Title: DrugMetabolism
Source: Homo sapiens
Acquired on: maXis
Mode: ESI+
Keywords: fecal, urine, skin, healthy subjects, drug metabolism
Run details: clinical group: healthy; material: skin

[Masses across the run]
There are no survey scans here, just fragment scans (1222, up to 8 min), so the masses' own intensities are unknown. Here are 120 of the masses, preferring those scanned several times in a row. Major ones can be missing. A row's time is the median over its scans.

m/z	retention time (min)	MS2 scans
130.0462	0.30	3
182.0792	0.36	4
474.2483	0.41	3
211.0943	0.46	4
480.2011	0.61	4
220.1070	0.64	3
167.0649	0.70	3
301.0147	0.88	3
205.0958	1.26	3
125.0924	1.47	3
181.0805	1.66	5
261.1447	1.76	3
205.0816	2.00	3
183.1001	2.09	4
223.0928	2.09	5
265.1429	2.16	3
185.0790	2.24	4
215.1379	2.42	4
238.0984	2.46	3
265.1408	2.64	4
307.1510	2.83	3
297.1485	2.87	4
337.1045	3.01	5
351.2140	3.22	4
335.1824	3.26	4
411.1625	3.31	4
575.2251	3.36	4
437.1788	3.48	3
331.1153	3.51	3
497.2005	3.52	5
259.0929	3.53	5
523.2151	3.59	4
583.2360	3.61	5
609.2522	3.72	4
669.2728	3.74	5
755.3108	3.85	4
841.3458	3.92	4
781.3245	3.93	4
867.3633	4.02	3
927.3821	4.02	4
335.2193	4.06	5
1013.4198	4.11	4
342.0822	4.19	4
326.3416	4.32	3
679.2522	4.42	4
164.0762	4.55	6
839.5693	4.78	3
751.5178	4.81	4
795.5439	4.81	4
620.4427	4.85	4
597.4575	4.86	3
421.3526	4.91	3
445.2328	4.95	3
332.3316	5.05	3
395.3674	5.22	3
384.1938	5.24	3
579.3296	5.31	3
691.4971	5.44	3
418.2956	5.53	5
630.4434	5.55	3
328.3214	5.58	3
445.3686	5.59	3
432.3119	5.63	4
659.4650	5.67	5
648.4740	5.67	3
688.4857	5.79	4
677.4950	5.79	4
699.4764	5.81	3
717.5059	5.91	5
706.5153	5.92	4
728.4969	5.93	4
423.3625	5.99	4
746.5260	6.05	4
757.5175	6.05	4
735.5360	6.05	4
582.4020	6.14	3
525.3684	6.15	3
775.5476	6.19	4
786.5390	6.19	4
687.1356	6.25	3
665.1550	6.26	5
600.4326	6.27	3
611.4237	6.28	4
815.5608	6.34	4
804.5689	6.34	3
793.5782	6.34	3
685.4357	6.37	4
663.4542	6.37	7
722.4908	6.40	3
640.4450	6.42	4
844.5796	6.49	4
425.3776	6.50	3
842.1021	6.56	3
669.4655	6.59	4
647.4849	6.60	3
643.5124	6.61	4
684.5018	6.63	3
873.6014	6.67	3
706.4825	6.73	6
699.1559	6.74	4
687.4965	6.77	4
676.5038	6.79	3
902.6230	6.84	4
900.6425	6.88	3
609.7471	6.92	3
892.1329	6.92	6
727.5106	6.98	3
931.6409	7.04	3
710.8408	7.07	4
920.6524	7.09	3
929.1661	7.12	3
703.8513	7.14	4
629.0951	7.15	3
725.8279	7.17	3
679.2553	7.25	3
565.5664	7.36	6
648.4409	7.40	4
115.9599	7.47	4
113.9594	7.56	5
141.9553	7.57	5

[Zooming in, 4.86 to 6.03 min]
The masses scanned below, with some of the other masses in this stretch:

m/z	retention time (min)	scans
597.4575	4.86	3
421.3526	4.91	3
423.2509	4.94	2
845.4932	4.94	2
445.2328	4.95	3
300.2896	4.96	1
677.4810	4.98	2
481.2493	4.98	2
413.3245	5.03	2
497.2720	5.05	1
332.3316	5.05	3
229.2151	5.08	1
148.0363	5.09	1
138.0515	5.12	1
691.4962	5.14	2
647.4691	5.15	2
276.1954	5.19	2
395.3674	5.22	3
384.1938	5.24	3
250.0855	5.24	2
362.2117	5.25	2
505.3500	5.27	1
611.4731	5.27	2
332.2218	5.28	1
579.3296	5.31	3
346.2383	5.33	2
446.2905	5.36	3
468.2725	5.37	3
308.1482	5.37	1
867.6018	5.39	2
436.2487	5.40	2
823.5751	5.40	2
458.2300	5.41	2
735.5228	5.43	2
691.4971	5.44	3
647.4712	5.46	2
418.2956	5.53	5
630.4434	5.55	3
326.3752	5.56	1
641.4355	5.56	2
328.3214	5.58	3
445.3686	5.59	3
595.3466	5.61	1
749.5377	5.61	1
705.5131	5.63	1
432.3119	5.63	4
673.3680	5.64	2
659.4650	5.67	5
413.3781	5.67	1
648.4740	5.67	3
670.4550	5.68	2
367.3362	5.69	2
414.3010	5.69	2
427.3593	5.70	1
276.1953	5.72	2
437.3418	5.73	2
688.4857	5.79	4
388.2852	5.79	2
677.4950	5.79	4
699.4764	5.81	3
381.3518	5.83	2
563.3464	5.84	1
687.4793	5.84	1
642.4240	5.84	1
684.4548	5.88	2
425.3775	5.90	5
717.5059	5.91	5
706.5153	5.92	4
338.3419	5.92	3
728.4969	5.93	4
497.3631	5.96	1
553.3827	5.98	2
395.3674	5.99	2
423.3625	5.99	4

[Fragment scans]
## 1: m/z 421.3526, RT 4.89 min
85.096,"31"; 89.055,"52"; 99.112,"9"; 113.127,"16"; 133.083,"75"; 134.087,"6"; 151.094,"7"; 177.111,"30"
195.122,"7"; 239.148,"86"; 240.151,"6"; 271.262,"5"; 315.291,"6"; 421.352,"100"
Ion formula C23H49O6+; adduct and structure open. A better scan would help confirm this.

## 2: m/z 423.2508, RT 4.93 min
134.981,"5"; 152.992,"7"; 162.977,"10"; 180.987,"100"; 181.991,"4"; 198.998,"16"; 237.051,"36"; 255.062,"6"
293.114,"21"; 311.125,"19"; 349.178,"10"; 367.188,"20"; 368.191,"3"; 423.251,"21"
[M+H]+ of C20H39O7P, probably dibutyl 2-dibutoxyphosphorylbutanedioate, CCCCOC(=O)CC(C(=O)OCCCC)P(=O)(OCCCC)OCCCC.
Structure candidates for C20H39O7P [M+H]+, most likely first: dibutyl 2-dibutoxyphosphorylbutanedioate, CCCCOC(=O)CC(C(=O)OCCCC)P(=O)(OCCCC)OCCCC: 76%; none of these: 24%
Fragment ions: m/z 162.977 C4H4O5P+; m/z 180.987 C4H6O6P+; m/z 198.998 C4H8O7P+; m/z 237.051 C8H14O6P+; m/z 255.062 C8H16O7P+; m/z 293.114 C12H22O6P+; m/z 311.125 C12H24O7P+; m/z 349.178 C16H30O6P+; m/z 367.188 C16H32O7P+; m/z 423.251 precursor

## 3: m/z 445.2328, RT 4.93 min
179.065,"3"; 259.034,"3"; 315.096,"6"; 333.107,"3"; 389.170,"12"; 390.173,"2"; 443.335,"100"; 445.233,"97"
Appears at about the same time as scan 2, and together they fit one molecule, C20H39O7P, as [M+H]+ there and [M+Na]+ here. So this ion is probably C20H39NaO7P+.

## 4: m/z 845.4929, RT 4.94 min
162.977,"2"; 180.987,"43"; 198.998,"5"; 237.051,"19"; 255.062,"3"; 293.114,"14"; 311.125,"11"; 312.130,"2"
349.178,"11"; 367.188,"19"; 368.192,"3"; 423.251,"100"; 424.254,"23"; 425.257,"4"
Comes out with scan 2, and the two masses fit one molecule, C20H39O7P, as [M+H]+ there and [2M+H]+ here. That would make the ion C40H79O14P2+.
Fragment ions: m/z 180.987 C4H6O6P+; m/z 198.998 C4H8O7P+

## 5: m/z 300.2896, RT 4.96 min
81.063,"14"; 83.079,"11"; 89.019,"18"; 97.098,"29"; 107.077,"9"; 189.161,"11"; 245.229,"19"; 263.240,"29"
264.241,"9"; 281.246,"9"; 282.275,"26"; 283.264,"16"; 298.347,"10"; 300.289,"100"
Ion formula probably C18H38NO2+.

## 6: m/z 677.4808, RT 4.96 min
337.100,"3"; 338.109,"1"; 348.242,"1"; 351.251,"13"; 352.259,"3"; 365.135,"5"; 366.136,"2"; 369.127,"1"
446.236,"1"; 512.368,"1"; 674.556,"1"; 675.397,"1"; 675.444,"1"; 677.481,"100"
Ion formula probably C34H70NaO11+. Another ion of the same compound would help confirm this.

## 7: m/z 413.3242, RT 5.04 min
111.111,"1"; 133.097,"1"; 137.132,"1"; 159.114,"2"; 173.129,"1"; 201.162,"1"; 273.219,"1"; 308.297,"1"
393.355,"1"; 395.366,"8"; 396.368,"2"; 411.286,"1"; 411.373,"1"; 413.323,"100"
Ion formula C22H46NaO5+; adduct and structure open. Another ion of the same compound would help confirm this.

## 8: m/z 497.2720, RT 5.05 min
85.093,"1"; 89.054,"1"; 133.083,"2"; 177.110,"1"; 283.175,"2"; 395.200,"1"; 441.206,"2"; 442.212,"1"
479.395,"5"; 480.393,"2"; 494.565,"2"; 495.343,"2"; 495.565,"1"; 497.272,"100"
Ion formula C24H42NaO9+; adduct and structure open. Another ion of the same compound would help confirm this.

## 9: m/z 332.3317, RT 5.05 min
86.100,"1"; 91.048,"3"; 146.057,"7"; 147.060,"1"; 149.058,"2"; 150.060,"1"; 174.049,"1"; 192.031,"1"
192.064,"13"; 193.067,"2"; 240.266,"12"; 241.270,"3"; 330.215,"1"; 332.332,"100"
Ion formula probably C23H42N+.

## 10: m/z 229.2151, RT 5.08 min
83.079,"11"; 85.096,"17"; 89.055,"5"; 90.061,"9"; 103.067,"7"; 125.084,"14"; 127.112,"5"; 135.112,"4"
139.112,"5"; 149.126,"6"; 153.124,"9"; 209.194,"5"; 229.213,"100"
Ion formula probably C14H29O2+. A better scan would help confirm this.

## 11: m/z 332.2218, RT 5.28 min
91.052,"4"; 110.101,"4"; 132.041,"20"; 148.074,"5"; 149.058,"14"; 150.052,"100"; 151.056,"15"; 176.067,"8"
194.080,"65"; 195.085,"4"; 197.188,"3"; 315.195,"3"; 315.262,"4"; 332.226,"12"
Ion formula probably C20H30NO3+. This spectrum alone may not be enough to confirm it. Some main peaks are unassigned, so the spectrum may be mixed.

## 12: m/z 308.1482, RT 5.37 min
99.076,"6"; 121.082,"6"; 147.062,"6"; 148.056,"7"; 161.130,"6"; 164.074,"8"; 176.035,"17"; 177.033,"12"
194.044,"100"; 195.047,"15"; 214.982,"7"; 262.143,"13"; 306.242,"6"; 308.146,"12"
Ion formula probably C16H22NO5+.
Fragment ions: m/z 176.035 C9H6NO3+; m/z 194.044 C9H8NO4+; m/z 262.143 C15H20NO3+; m/z 308.146 precursor

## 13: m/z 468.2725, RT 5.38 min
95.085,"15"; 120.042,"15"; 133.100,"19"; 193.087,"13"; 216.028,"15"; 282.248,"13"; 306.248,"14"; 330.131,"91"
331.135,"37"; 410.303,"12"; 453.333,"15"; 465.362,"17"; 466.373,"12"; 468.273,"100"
Tentative formulas, best first: C21H43NO8P+ 0.22.

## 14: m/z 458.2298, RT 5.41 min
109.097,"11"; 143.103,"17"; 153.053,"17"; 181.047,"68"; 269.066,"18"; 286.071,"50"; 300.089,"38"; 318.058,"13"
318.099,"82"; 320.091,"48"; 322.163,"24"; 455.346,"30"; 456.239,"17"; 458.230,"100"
Ion formula probably C27H33NNaO4+. Another ion of the same compound would help confirm this.

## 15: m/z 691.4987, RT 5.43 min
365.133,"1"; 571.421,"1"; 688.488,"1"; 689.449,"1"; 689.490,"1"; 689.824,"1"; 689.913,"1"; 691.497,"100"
Ion formula probably C35H72NaO11+. Another ion of the same compound would help confirm this.

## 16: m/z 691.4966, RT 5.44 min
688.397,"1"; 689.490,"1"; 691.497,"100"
Ion formula probably C35H72NaO11+. Another ion of the same compound would help confirm this.

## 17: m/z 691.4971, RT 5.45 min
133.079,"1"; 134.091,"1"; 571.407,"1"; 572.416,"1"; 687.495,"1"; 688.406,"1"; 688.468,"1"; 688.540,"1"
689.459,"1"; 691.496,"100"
Ion formula probably C35H72NaO11+. Another ion of the same compound would help confirm this.

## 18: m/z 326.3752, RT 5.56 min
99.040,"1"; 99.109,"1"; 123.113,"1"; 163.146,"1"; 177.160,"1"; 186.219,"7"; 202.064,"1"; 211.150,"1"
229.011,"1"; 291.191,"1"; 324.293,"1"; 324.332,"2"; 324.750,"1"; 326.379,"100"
[M]+ of C22H48N; a weak lead is Didecyl-dimethylammonium, CCCCCCCCCC[N+](C)(C)CCCCCCCCCC or something close to it.

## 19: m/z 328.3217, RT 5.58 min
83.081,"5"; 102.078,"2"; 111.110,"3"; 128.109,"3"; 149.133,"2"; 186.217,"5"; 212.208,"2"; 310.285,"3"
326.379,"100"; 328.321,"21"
Ion formula probably C20H42NO2+. Some main peaks are unassigned, so the spectrum may be mixed.

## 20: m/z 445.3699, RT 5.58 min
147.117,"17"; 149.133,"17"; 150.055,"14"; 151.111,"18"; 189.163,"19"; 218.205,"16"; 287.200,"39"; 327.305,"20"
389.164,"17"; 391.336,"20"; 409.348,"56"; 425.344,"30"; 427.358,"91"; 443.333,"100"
Ion formula C29H49O3+; adduct and structure open. A better scan would help confirm this.
Fragment ions: m/z 147.117 C11H15+; m/z 149.133 C11H17+; m/z 151.111 C10H15O+; m/z 189.163 C14H21+; m/z 287.200 C19H27O2+; m/z 327.305 C24H39+; m/z 391.336 C29H43+; m/z 409.348 C29H45O+; m/z 427.358 C29H47O2+

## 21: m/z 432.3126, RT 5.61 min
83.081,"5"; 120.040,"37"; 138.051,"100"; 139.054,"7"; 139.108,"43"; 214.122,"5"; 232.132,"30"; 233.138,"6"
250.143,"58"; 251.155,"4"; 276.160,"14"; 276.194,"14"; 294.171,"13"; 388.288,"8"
Ion formula probably C26H42NO4+. A better scan would help confirm this.
Fragment ions: m/z 214.122 C14H16NO+; m/z 232.132 C14H18NO2+; m/z 250.143 C14H20NO3+; m/z 276.160 C16H22NO3+; m/z 276.194 C17H26NO2+; m/z 294.171 C16H24NO4+

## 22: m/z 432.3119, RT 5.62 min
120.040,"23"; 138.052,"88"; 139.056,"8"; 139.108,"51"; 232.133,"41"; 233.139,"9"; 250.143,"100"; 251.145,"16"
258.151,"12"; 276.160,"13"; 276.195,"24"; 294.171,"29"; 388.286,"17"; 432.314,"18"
Ion formula probably C26H42NO4+. A better scan would help confirm this.
Fragment ions: m/z 232.133 C14H18NO2+; m/z 250.143 C14H20NO3+; m/z 276.160 C16H22NO3+; m/z 276.195 C17H26NO2+; m/z 294.171 C16H24NO4+; m/z 388.286 C24H38NO3+

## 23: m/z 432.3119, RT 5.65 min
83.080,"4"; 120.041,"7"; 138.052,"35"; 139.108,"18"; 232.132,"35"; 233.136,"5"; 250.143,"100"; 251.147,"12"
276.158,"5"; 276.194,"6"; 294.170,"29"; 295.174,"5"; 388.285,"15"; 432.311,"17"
Ion formula probably C26H42NO4+. A better scan would help confirm this.
Fragment ions: m/z 232.132 C14H18NO2+; m/z 250.143 C14H20NO3+; m/z 276.158 C16H22NO3+; m/z 276.194 C17H26NO2+; m/z 294.170 C16H24NO4+; m/z 388.285 C24H38NO3+; m/z 432.311 precursor

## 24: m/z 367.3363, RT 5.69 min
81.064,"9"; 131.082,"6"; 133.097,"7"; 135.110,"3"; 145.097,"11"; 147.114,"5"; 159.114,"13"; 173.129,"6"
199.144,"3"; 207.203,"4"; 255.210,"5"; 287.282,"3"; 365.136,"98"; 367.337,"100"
Ion formula probably C27H43+. A better scan would help confirm this.

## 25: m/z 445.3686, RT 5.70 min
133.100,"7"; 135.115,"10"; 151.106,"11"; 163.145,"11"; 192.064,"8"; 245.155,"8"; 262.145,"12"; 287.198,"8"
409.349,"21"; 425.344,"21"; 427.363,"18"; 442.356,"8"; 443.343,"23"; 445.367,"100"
Ion formula C29H49O3+; adduct and structure open. A better scan would help confirm this.

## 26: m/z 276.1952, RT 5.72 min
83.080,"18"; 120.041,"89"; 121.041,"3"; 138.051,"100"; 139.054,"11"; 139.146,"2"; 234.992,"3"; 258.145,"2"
Ion formula C17H26NO2+; adduct and structure open. Some main peaks are unassigned, so the spectrum may be mixed.

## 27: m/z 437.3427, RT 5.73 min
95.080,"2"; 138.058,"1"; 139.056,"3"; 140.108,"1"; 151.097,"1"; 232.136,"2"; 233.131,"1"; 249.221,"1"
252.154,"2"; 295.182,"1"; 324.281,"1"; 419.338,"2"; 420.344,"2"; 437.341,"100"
Ion formula probably C30H45O2+. A better scan would help confirm this.

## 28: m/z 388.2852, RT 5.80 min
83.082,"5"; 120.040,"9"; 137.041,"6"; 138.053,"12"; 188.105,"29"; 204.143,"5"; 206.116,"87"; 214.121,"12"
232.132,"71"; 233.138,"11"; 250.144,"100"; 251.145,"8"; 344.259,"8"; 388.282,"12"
Tentative formulas, best first: C24H38NO3+ 0.65. Top candidate: [M+H]+ of C24H37NO3. Under C24H38NO3+: assigned product ions: 344.259 C22H34NO2+, 250.144 C14H20NO3+, 232.132 C14H18NO2+, 214.121 C14H16NO+, 206.116 C12H16NO2+, 188.105 C12H14NO+.

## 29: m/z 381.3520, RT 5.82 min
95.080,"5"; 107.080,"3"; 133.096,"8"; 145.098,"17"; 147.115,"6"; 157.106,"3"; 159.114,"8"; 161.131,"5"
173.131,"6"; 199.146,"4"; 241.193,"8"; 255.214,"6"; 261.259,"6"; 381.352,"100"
Ion formula C28H45+; adduct and structure open.

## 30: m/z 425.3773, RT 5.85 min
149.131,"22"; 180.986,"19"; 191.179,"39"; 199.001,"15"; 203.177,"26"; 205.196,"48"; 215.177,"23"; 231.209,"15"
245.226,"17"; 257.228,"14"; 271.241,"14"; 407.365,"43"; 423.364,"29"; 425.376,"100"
Ion formula C30H49O+; adduct and structure open.

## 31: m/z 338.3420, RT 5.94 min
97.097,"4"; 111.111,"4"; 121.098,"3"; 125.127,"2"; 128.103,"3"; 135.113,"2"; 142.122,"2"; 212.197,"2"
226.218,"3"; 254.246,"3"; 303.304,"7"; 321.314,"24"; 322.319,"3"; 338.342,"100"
Tentatively the lipid FA 22:1 amide (C22H43NO, [M+H]+). A better scan would help confirm this.
Fragment ions: m/z 142.122 C8H16NO+; m/z 254.246 C16H32NO+; m/z 303.304 C22H39+; m/z 321.314 C22H41O+; m/z 338.342 precursor

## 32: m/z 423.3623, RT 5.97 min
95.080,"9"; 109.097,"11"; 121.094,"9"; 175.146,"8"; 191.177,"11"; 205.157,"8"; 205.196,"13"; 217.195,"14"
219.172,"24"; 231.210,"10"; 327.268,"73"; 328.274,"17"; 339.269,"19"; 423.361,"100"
Likely formula C30H46O ([M+H]+, ion C30H47O+).
Fragment ions: m/z 175.146 C13H19+; m/z 191.177 C14H23+; m/z 205.157 C14H21O+; m/z 205.196 C15H25+; m/z 217.195 C16H25+; m/z 219.172 C15H23O+; m/z 231.210 C17H27+; m/z 327.268 C23H35O+; m/z 339.269 C24H35O+; m/z 423.361 precursor

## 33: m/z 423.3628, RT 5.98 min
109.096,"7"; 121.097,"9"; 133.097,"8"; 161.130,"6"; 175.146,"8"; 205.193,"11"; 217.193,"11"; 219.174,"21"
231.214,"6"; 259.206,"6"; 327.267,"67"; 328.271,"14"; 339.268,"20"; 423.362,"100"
Likely formula C30H46O ([M+H]+, ion C30H47O+).
Fragment ions: m/z 175.146 C13H19+; m/z 205.193 C15H25+; m/z 217.193 C16H25+; m/z 219.174 C15H23O+; m/z 259.206 C18H27O+; m/z 327.267 C23H35O+; m/z 339.268 C24H35O+; m/z 423.362 precursor

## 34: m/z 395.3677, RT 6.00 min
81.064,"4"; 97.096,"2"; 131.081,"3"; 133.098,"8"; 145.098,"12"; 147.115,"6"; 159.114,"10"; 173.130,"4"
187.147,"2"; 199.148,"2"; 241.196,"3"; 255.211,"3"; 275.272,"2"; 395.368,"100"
Ion formula probably C29H47+. A better scan would help confirm this.

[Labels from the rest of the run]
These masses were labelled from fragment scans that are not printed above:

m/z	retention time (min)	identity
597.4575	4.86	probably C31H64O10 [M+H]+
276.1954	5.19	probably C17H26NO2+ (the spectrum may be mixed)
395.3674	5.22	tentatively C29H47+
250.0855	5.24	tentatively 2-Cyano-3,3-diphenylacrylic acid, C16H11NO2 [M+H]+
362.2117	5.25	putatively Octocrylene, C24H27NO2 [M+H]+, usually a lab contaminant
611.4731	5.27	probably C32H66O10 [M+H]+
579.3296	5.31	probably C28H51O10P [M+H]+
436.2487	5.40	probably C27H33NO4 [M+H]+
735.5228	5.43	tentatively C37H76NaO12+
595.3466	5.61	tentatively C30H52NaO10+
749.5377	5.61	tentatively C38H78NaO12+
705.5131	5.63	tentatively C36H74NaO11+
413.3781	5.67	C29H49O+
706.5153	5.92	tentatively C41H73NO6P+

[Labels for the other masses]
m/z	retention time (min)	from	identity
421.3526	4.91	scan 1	probably C23H49O6+
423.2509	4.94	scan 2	likely dibutyl 2-dibutoxyphosphorylbutanedioate, C20H39O7P [M+H]+, usually a lab contaminant
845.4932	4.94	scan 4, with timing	probably [2M+H]+ of the molecule that gives 423.2509 (likely dibutyl 2-dibutoxyphosphorylbutanedioate), usually a lab contaminant
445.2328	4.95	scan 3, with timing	probably [M+Na]+ of the molecule that gives 423.2509 (likely dibutyl 2-dibutoxyphosphorylbutanedioate), usually a lab contaminant
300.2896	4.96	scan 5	tentatively C18H38NO2+
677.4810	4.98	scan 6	tentatively C34H70NaO11+
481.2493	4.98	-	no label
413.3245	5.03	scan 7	probably C22H46NaO5+
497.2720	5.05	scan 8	probably C24H42NaO9+
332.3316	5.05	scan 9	tentatively C23H42N+
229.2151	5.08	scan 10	tentatively C14H29O2+
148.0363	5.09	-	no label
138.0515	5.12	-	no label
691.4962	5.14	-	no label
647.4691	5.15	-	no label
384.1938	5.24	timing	probably [M+Na]+ of the molecule that gives 362.2117 (putatively Octocrylene), usually a lab contaminant
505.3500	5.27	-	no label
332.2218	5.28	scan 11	tentatively C20H30NO3+ (the spectrum may be mixed)
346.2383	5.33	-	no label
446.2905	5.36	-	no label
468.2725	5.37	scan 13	no label
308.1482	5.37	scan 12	tentatively C16H22NO5+
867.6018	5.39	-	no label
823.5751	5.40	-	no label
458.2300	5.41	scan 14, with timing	probably [M+Na]+ of the molecule that gives 436.2487 (C27H33NO4)
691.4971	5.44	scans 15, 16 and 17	tentatively C35H72NaO11+
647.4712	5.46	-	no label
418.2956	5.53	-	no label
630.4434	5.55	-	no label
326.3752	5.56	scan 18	tentatively Didecyl-dimethylammonium or an isomer, C22H48N [M]+, usually a lab contaminant
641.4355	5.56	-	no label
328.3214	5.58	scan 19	tentatively C20H42NO2+ (the spectrum may be mixed)
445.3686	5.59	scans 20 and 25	probably C29H49O3+
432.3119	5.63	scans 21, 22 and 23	tentatively C26H42NO4+
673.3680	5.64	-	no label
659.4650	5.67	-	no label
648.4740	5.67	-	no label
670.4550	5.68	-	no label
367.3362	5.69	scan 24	tentatively C27H43+
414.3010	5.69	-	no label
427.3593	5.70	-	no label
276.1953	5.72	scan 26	probably C17H26NO2+ (the spectrum may be mixed)
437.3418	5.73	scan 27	tentatively C30H45O2+
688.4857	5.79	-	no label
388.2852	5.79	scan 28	no label
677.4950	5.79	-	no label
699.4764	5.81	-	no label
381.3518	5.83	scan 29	probably C28H45+
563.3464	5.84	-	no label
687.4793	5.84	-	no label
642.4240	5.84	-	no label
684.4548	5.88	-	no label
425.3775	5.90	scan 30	probably C30H49O+
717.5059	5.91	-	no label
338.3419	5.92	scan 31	tentatively FA 22:1 amide, C22H43NO [M+H]+, usually a lab contaminant
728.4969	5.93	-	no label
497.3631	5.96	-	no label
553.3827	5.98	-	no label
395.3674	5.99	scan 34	tentatively C29H47+
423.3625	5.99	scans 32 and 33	probably C30H46O [M+H]+

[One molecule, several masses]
- At 4.94 min, 3 masses probably come from one molecule, likely dibutyl 2-dibutoxyphosphorylbutanedioate (C20H39O7P), usually a lab contaminant: 423.2509 [M+H]+, 445.2328 [M+Na]+ and 845.4932 [2M+H]+.
- At 5.25 min, 2 masses probably come from one molecule, putatively Octocrylene (C24H27NO2), usually a lab contaminant: 362.2117 [M+H]+ and 384.1938 [M+Na]+.
- At 5.40 min, 2 masses probably come from one molecule, C27H33NO4: 436.2487 [M+H]+ and 458.2300 [M+Na]+.